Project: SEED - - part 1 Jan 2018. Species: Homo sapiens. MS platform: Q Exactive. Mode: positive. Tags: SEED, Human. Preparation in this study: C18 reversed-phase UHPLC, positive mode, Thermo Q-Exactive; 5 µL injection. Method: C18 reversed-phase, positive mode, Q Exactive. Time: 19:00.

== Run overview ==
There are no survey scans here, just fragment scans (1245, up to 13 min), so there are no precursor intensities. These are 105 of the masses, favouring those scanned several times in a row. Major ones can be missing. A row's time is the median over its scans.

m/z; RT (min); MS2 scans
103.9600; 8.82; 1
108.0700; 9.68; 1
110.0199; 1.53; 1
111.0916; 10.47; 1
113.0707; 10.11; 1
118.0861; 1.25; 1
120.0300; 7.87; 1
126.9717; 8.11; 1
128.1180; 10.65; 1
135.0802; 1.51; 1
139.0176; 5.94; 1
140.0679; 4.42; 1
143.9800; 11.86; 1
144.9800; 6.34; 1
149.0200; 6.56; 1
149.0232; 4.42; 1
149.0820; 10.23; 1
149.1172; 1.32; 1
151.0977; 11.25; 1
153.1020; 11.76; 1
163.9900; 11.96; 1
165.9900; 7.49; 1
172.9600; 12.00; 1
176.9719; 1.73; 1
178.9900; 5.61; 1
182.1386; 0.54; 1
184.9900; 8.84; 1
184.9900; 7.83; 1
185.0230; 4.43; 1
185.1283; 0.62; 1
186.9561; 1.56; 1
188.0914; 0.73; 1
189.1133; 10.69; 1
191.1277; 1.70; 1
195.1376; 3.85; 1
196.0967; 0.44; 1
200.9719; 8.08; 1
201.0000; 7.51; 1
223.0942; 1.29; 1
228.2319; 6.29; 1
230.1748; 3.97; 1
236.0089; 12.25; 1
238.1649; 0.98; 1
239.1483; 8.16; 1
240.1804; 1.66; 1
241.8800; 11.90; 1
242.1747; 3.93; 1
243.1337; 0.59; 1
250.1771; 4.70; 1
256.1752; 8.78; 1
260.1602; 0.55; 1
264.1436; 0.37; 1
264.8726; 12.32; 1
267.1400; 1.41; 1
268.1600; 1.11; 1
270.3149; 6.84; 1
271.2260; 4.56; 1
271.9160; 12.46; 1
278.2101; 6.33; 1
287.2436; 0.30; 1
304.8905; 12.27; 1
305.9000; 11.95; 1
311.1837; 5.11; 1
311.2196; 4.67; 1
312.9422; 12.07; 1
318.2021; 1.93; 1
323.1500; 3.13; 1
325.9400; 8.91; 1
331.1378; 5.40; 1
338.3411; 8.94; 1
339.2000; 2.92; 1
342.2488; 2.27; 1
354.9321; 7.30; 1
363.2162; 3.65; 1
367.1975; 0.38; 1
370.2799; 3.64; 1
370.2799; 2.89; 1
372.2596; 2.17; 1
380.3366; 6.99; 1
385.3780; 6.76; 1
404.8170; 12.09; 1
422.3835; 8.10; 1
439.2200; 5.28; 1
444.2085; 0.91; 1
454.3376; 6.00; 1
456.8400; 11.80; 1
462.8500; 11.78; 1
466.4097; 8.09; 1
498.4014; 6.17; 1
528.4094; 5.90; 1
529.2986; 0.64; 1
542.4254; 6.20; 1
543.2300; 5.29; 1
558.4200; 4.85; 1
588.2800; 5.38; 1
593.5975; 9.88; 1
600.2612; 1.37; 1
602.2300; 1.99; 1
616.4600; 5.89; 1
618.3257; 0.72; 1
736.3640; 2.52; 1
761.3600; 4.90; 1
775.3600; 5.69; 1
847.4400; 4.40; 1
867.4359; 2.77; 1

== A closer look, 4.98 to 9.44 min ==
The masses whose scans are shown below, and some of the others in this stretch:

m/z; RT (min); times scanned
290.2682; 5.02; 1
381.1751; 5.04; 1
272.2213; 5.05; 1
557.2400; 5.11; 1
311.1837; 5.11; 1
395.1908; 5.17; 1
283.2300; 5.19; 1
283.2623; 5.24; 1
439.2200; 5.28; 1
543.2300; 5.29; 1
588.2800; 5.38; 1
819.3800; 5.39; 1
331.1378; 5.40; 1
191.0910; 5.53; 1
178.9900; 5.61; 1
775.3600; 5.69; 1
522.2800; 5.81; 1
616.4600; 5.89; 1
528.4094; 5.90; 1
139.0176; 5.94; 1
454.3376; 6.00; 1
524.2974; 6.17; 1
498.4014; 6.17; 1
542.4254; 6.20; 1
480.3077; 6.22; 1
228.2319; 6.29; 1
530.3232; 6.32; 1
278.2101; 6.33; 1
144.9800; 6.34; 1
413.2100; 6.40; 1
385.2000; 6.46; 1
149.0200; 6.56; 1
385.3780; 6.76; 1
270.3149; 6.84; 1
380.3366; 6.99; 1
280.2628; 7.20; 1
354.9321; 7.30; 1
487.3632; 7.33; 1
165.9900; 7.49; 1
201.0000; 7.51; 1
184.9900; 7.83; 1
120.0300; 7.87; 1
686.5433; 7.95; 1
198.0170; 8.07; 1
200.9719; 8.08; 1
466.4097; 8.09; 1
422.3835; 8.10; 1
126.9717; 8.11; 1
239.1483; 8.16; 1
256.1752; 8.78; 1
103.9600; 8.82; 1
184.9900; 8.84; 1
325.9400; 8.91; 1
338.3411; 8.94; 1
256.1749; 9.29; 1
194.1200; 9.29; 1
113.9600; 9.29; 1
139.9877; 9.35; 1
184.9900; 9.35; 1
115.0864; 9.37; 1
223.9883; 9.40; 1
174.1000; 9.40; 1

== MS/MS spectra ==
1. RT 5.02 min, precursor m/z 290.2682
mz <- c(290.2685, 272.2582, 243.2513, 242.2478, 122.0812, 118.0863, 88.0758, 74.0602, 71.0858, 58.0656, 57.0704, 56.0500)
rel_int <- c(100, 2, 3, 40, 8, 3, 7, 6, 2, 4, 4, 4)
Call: C16H36NO3+; most likely C16H35NO3 as [M+H]+. No structure assigned. Class: Organonitrogen compounds.
Candidates for C16H35NO3 [M+H]+, with the chance of each: N,N-bis(2-hydroxyethyl)dodecan-1-amine oxide, CCCCCCCCCCCC[N+]([O-])(CCO)CCO 0.49; other 0.51
Peaks: 290.2685 precursor; 272.2582 C16H34NO2+ loss of H2O; 242.2478 C15H32NO+ loss of CH4O2; 122.0812 C4H12NO3+ loss of C12H24; 118.0863 C5H12NO2+ loss of C11H24O; 88.0758 C4H10NO+; 74.0602 C3H8NO+; 71.0858 C5H11+; 58.0656 C3H8N+; 57.0704 C4H9+; 56.0500 C3H6N+

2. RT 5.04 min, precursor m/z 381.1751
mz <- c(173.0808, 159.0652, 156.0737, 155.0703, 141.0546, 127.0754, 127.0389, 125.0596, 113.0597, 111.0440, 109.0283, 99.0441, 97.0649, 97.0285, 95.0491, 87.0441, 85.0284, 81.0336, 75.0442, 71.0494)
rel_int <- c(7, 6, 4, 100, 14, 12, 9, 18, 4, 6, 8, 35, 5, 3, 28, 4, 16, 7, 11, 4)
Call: Composition C16H29O10+; not identified further.
Peaks: 173.0808 C8H13O4+; 159.0652 C7H11O4+; 155.0703 C8H11O3+; 141.0546 C7H9O3+; 127.0754 C7H11O2+; 127.0389 C6H7O3+; 125.0596 C7H9O2+; 113.0597 C6H9O2+; 111.0440 C6H7O2+; 109.0283 C6H5O2+; 99.0441 C5H7O2+; 97.0649 C6H9O+; 95.0491 C6H7O+; 87.0441 C4H7O2+; 85.0284 C4H5O2+; 81.0336 C5H5O+; 75.0442 C3H7O2+; 71.0494 C4H7O+

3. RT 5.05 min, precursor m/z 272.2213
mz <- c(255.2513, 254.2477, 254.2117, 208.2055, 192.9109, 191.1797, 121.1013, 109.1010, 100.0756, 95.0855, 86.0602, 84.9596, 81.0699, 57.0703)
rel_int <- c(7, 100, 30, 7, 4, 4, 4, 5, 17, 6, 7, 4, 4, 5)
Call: C15H30NO3+; most likely C15H29NO3 as [M+H]+. No structure assigned. Some main peaks are unassigned, so the spectrum may be mixed.

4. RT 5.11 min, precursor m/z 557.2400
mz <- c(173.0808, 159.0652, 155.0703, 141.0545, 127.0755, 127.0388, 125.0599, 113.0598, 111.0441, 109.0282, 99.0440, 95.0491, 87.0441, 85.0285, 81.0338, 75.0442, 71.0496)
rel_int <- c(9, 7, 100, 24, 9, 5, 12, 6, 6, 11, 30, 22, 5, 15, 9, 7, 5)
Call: Composition C23H41O15+; not identified further.
Peaks: 173.0808 C8H13O4+; 159.0652 C7H11O4+; 155.0703 C8H11O3+; 141.0545 C7H9O3+; 127.0755 C7H11O2+; 127.0388 C6H7O3+; 125.0599 C7H9O2+; 113.0598 C6H9O2+; 111.0441 C6H7O2+; 109.0282 C6H5O2+; 99.0440 C5H7O2+; 95.0491 C6H7O+; 87.0441 C4H7O2+; 85.0285 C4H5O2+; 81.0338 C5H5O+; 75.0442 C3H7O2+; 71.0496 C4H7O+

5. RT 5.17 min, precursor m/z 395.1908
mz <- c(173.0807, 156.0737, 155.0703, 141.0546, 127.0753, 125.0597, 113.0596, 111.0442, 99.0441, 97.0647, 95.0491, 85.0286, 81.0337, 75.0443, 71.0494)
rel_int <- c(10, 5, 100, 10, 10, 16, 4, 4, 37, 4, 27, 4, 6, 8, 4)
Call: C17H31O10+; most likely C17H30O10 as [M+H]+. No structure assigned.
Candidates for C17H30O10 [M+H]+, with the chance of each: COCC1OC(OC2C3COC(O3)C(OC)C2OC)C(OC)C(OC)C1O (in silico) 0.10; COCC1OC(OC2C3COC(O3)C(O)C2OC)C(OC)C(OC)C1OC (in silico) 0.03; COCC1OC(OC2C=C(OC)C(O)OC2CO)C(OC)C(OC)C1OC 0.03; COCC1OC(OC2C3COC(O3)C(OC)C2OC)C(O)C(OC)C1OC (in silico) 0.03; other 0.81
Peaks: 173.0807 C8H13O4+; 155.0703 C8H11O3+; 141.0546 C7H9O3+; 127.0753 C7H11O2+; 125.0597 C7H9O2+; 111.0442 C6H7O2+; 99.0441 C5H7O2+; 95.0491 C6H7O+; 81.0337 C5H5O+; 75.0443 C3H7O2+; 71.0494 C4H7O+

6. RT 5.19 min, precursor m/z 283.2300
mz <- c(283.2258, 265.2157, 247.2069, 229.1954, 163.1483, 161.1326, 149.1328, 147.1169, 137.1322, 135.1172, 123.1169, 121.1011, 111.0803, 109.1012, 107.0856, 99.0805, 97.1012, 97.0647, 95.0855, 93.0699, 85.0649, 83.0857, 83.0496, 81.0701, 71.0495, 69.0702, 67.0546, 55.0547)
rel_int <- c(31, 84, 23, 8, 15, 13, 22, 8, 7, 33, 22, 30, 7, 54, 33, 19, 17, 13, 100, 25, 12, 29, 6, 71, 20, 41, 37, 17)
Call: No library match. No confident formula. Low-mass fragments fit 83.0857 C6H11+, 83.0496 C5H7O+, 81.0701 C6H9+, 71.0495 C4H7O+, 69.0702 C5H9+, 67.0546 C5H7+, 55.0547 C4H7+.

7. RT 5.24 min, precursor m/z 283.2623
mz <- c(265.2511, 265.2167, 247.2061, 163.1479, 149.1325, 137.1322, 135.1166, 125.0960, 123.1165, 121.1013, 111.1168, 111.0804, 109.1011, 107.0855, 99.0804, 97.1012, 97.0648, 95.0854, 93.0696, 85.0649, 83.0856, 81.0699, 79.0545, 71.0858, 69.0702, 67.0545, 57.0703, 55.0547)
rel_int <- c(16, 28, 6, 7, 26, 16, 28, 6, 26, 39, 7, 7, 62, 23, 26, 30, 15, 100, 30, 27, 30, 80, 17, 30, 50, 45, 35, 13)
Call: C18H35O2+; most likely C18H34O2 as [M+H]+. No structure assigned.
Peaks: 149.1325 C11H17+; 137.1322 C10H17+ loss of C8H18O2; 135.1166 C10H15+; 125.0960 C8H13O+ loss of C10H22O; 123.1165 C9H15+ loss of C9H20O2; 121.1013 C9H13+; 111.1168 C8H15+ loss of C10H20O2; 111.0804 C7H11O+ loss of C11H24O; 109.1011 C8H13+ loss of C10H22O2; 107.0855 C8H11+; 99.0804 C6H11O+ loss of C12H24O; 97.1012 C7H13+ loss of C11H22O2; 97.0648 C6H9O+ loss of C12H26O; 95.0854 C7H11+ loss of C11H24O2; 93.0696 C7H9+; 85.0649 C5H9O+ loss of C13H26O; 83.0856 C6H11+; 81.0699 C6H9+; 79.0545 C6H7+; 71.0858 C5H11+; 69.0702 C5H9+; 67.0545 C5H7+; 57.0703 C4H9+; 55.0547 C4H7+

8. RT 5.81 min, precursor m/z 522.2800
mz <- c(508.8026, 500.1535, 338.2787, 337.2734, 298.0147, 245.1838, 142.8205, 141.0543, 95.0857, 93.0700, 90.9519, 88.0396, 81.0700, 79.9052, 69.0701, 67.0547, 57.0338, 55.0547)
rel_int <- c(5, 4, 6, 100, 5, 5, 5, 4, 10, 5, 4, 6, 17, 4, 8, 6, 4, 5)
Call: Composition C24H45NO9P+; not identified further. Class: Glycerophospholipids.
Peaks: 337.2734 C21H37O3+ loss of C3H8NO6P; 141.0543 C7H9O3+; 95.0857 C7H11+; 93.0700 C7H9+; 88.0396 C3H6NO2+; 81.0700 C6H9+; 69.0701 C5H9+; 67.0547 C5H7+; 57.0338 C3H5O+; 55.0547 C4H7+

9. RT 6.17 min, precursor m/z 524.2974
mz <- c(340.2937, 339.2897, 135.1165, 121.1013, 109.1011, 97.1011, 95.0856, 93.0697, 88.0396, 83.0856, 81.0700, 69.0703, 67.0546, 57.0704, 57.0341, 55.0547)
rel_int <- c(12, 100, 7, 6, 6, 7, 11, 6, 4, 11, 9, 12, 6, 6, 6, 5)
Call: Composition C24H47NO9P+; not identified further. Class: Glycerophospholipids.
Peaks: 339.2897 C21H39O3+ loss of C3H8NO6P; 135.1165 C10H15+; 121.1013 C9H13+; 109.1011 C8H13+; 97.1011 C7H13+; 95.0856 C7H11+; 93.0697 C7H9+; 83.0856 C6H11+; 81.0700 C6H9+; 69.0703 C5H9+; 67.0546 C5H7+; 57.0704 C4H9+; 57.0341 C3H5O+; 55.0547 C4H7+

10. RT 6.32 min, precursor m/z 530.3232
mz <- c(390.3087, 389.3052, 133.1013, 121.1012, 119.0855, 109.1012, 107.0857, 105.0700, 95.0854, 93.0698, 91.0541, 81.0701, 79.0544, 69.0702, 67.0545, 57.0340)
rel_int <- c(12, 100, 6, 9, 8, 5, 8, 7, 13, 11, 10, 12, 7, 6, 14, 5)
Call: Level 3: LPE 22:4 | C27H48NO7P | [M+H]+.
Peaks: 389.3052 C25H41O3+ loss of C2H8NO4P; 133.1013 C10H13+; 121.1012 C9H13+; 119.0855 C9H11+; 109.1012 C8H13+; 107.0857 C8H11+; 105.0700 C8H9+; 95.0854 C7H11+; 93.0698 C7H9+; 91.0541 C7H7+; 81.0701 C6H9+; 79.0544 C6H7+; 69.0702 C5H9+; 67.0545 C5H7+; 57.0340 C3H5O+

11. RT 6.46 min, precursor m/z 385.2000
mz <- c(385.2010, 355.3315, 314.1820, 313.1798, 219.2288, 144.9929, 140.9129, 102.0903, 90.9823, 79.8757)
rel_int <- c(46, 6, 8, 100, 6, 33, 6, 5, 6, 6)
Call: Ion formula probably C18H34NaO5S+. This ion alone may not settle the call.
Peaks: 385.2010 precursor; 313.1798 C15H30NaO3S+ loss of C3H4O2; 144.9929 C3H6NaO3S+

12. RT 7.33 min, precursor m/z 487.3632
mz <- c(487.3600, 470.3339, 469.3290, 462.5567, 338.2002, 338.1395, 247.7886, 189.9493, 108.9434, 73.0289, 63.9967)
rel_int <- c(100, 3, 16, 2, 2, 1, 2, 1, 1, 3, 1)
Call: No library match. Tentative formulas, best first: C28H47N4O3+ 0.43. Low-mass fragments fit 73.0289 C3H5O2+.

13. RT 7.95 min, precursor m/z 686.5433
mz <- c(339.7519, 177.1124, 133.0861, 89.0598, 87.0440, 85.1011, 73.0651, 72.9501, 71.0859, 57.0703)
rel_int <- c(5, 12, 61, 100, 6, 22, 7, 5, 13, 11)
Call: Tentatively CCCCCCCCCCCCCCCOCCOCCOCCOCCOCCOCCOCCOCCOCCOCCO or a related isomer (C35H72O11, [M+NH4]+). Class: Organooxygen compounds.
Candidates for C35H72O11 [M+NH4]+, with the chance of each: CCCCCCCCCCCCCCCOCCOCCOCCOCCOCCOCCOCCOCCOCCOCCO 0.40; other 0.60
Peaks: 177.1124 C8H17O4+; 133.0861 C6H13O3+; 89.0598 C4H9O2+; 87.0440 C4H7O2+; 85.1011 C6H13+; 73.0651 C4H9O+; 71.0859 C5H11+; 57.0703 C4H9+

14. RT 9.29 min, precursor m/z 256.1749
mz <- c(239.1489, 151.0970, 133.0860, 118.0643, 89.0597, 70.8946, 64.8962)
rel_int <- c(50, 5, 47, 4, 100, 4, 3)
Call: [M+NH4]+ of C10H22O6; probably pentaethylene glycol, OCCOCCOCCOCCOCCO or a near isomer. Class: Organooxygen compounds.
Candidates for C10H22O6 [M+NH4]+, with the chance of each: pentaethylene glycol, OCCOCCOCCOCCOCCO 0.45; other 0.55
Peaks: 239.1489 C10H23O6+ loss of NH3; 151.0970 C6H15O4+ loss of C4H11NO2; 133.0860 C6H13O3+; 89.0597 C4H9O2+

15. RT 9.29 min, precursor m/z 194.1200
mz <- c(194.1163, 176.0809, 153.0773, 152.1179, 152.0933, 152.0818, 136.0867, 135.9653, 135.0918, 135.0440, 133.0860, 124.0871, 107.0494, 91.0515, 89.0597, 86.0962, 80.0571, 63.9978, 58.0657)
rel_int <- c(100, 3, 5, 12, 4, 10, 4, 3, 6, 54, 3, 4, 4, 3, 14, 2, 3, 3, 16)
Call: C11H16NO2+; most likely C11H15NO2 as [M+H]+. No structure assigned.
Peaks: 194.1163 precursor; 135.0440 C8H7O2+ loss of C3H9N; 107.0494 C7H7O+ loss of C4H9NO; 86.0962 C5H12N+ loss of C6H4O2; 58.0657 C3H8N+ loss of C8H8O2

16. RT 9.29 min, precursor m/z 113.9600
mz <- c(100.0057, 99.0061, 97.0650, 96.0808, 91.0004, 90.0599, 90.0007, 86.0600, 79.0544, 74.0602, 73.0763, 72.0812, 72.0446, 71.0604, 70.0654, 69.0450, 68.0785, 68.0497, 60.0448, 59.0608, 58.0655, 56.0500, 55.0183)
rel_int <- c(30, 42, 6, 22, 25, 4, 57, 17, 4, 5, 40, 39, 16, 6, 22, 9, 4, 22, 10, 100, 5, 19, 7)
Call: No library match. No confident formula.

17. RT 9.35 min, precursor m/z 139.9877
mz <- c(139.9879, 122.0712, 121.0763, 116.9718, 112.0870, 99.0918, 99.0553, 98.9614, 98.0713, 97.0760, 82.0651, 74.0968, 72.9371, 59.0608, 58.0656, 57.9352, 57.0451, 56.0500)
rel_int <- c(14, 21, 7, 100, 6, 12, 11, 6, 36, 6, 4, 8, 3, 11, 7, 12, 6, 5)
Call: Likely nickel adduct ion: NiC4H6N2+.

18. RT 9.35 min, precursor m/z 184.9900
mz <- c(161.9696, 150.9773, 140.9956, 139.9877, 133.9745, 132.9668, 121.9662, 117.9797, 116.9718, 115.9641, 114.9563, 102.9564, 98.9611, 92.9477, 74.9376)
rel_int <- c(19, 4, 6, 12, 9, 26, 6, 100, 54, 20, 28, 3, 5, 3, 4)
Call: Reads as inorganic or metal-containing ion.

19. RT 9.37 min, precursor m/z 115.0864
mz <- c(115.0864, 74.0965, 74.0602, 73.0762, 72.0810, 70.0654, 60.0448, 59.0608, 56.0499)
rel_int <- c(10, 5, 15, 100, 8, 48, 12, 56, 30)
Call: C5H11N2O+; most likely C5H10N2O as [M+H]+. No structure assigned.
Candidates for C5H10N2O [M+H]+, with the chance of each: N-(1-aminopropylidene)acetamide, CCC(N)=NC(C)=O 0.08; N-ethanimidoyl-N-methylacetamide, CC(=N)N(C)C(C)=O 0.05; other 0.87
Peaks: 115.0864 precursor; 74.0602 C3H8NO+ loss of C2H3N; 73.0762 C3H9N2+ loss of C2H2O; 72.0810 C4H10N+ loss of HNCO; 70.0654 C4H8N+ loss of CH3NO; 60.0448 C2H6NO+ loss of C3H5N; 59.0608 C2H7N2+ loss of C3H4O; 56.0499 C3H6N+ loss of C2H5NO

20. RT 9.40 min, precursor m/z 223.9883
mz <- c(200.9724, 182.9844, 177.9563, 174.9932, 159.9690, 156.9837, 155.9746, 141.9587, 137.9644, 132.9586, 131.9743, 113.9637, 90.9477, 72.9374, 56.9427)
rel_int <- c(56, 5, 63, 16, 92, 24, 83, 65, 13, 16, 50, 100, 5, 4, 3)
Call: Reads as inorganic or metal-containing ion.

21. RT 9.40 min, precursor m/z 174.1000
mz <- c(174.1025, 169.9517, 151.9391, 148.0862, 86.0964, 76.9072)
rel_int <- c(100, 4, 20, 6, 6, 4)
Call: Ion formula probably C10H12N3+.

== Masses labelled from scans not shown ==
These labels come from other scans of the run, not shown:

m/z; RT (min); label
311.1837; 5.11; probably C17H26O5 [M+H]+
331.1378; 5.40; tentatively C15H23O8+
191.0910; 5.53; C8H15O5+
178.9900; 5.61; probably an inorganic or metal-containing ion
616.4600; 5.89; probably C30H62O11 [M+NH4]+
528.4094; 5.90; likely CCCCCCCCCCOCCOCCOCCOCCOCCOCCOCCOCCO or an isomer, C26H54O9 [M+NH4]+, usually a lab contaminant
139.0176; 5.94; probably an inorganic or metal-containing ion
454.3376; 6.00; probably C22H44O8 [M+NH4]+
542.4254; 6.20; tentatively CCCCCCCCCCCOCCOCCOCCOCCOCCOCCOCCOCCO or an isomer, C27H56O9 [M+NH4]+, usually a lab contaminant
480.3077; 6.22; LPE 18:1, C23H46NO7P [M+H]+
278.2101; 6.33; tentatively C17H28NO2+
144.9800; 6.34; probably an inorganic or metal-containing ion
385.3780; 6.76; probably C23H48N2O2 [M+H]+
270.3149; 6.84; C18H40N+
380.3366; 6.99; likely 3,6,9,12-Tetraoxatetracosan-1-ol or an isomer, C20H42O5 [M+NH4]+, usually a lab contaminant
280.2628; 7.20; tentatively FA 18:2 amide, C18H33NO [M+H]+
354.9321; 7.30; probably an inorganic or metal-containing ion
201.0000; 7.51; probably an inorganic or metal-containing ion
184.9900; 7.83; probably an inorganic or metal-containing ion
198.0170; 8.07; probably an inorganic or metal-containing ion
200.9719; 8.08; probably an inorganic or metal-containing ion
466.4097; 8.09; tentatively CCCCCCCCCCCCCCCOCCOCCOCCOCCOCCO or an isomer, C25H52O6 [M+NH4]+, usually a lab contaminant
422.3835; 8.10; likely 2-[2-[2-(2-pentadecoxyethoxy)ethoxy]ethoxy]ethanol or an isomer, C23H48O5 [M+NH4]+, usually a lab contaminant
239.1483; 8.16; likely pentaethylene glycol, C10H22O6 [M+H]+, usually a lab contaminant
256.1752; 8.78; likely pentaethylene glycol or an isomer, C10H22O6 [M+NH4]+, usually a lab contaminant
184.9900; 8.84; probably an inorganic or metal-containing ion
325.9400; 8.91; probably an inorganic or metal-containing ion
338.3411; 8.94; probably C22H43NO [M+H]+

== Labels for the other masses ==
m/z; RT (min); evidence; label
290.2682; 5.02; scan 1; probably C16H35NO3 [M+H]+
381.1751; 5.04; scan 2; C16H29O10+
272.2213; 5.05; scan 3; probably C15H29NO3 [M+H]+ (the spectrum may be mixed)
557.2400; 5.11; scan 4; C23H41O15+
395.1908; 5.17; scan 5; probably C17H30O10 [M+H]+
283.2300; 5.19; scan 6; not assigned
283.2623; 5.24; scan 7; probably C18H34O2 [M+H]+
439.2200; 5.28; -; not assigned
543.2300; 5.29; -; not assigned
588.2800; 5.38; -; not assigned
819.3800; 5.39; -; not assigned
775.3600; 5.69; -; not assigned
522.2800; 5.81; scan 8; C24H45NO9P+
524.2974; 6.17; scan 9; C24H47NO9P+
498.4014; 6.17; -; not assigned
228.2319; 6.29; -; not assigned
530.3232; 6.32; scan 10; LPE 22:4, C27H48NO7P [M+H]+
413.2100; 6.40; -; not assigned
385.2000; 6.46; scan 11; tentatively C18H34NaO5S+
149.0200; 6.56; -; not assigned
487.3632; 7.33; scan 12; not assigned
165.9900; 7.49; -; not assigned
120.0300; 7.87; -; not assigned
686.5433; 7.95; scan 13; tentatively CCCCCCCCCCCCCCCOCCOCCOCCOCCOCCOCCOCCOCCOCCOCCO or an isomer, C35H72O11 [M+NH4]+, usually a lab contaminant
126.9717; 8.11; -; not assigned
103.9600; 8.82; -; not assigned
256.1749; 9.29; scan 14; likely pentaethylene glycol or an isomer, C10H22O6 [M+NH4]+, usually a lab contaminant
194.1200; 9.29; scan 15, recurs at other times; probably C11H15NO2 [M+H]+ (perhaps background, or a peak's tail)
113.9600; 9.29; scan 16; not assigned
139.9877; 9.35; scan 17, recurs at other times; probably a nickel adduct ion (perhaps background, or a peak's tail)
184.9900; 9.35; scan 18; probably an inorganic or metal-containing ion
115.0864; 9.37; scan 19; probably C5H10N2O [M+H]+
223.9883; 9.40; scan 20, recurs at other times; probably an inorganic or metal-containing ion (perhaps background, or a peak's tail)
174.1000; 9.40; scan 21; tentatively C10H12N3+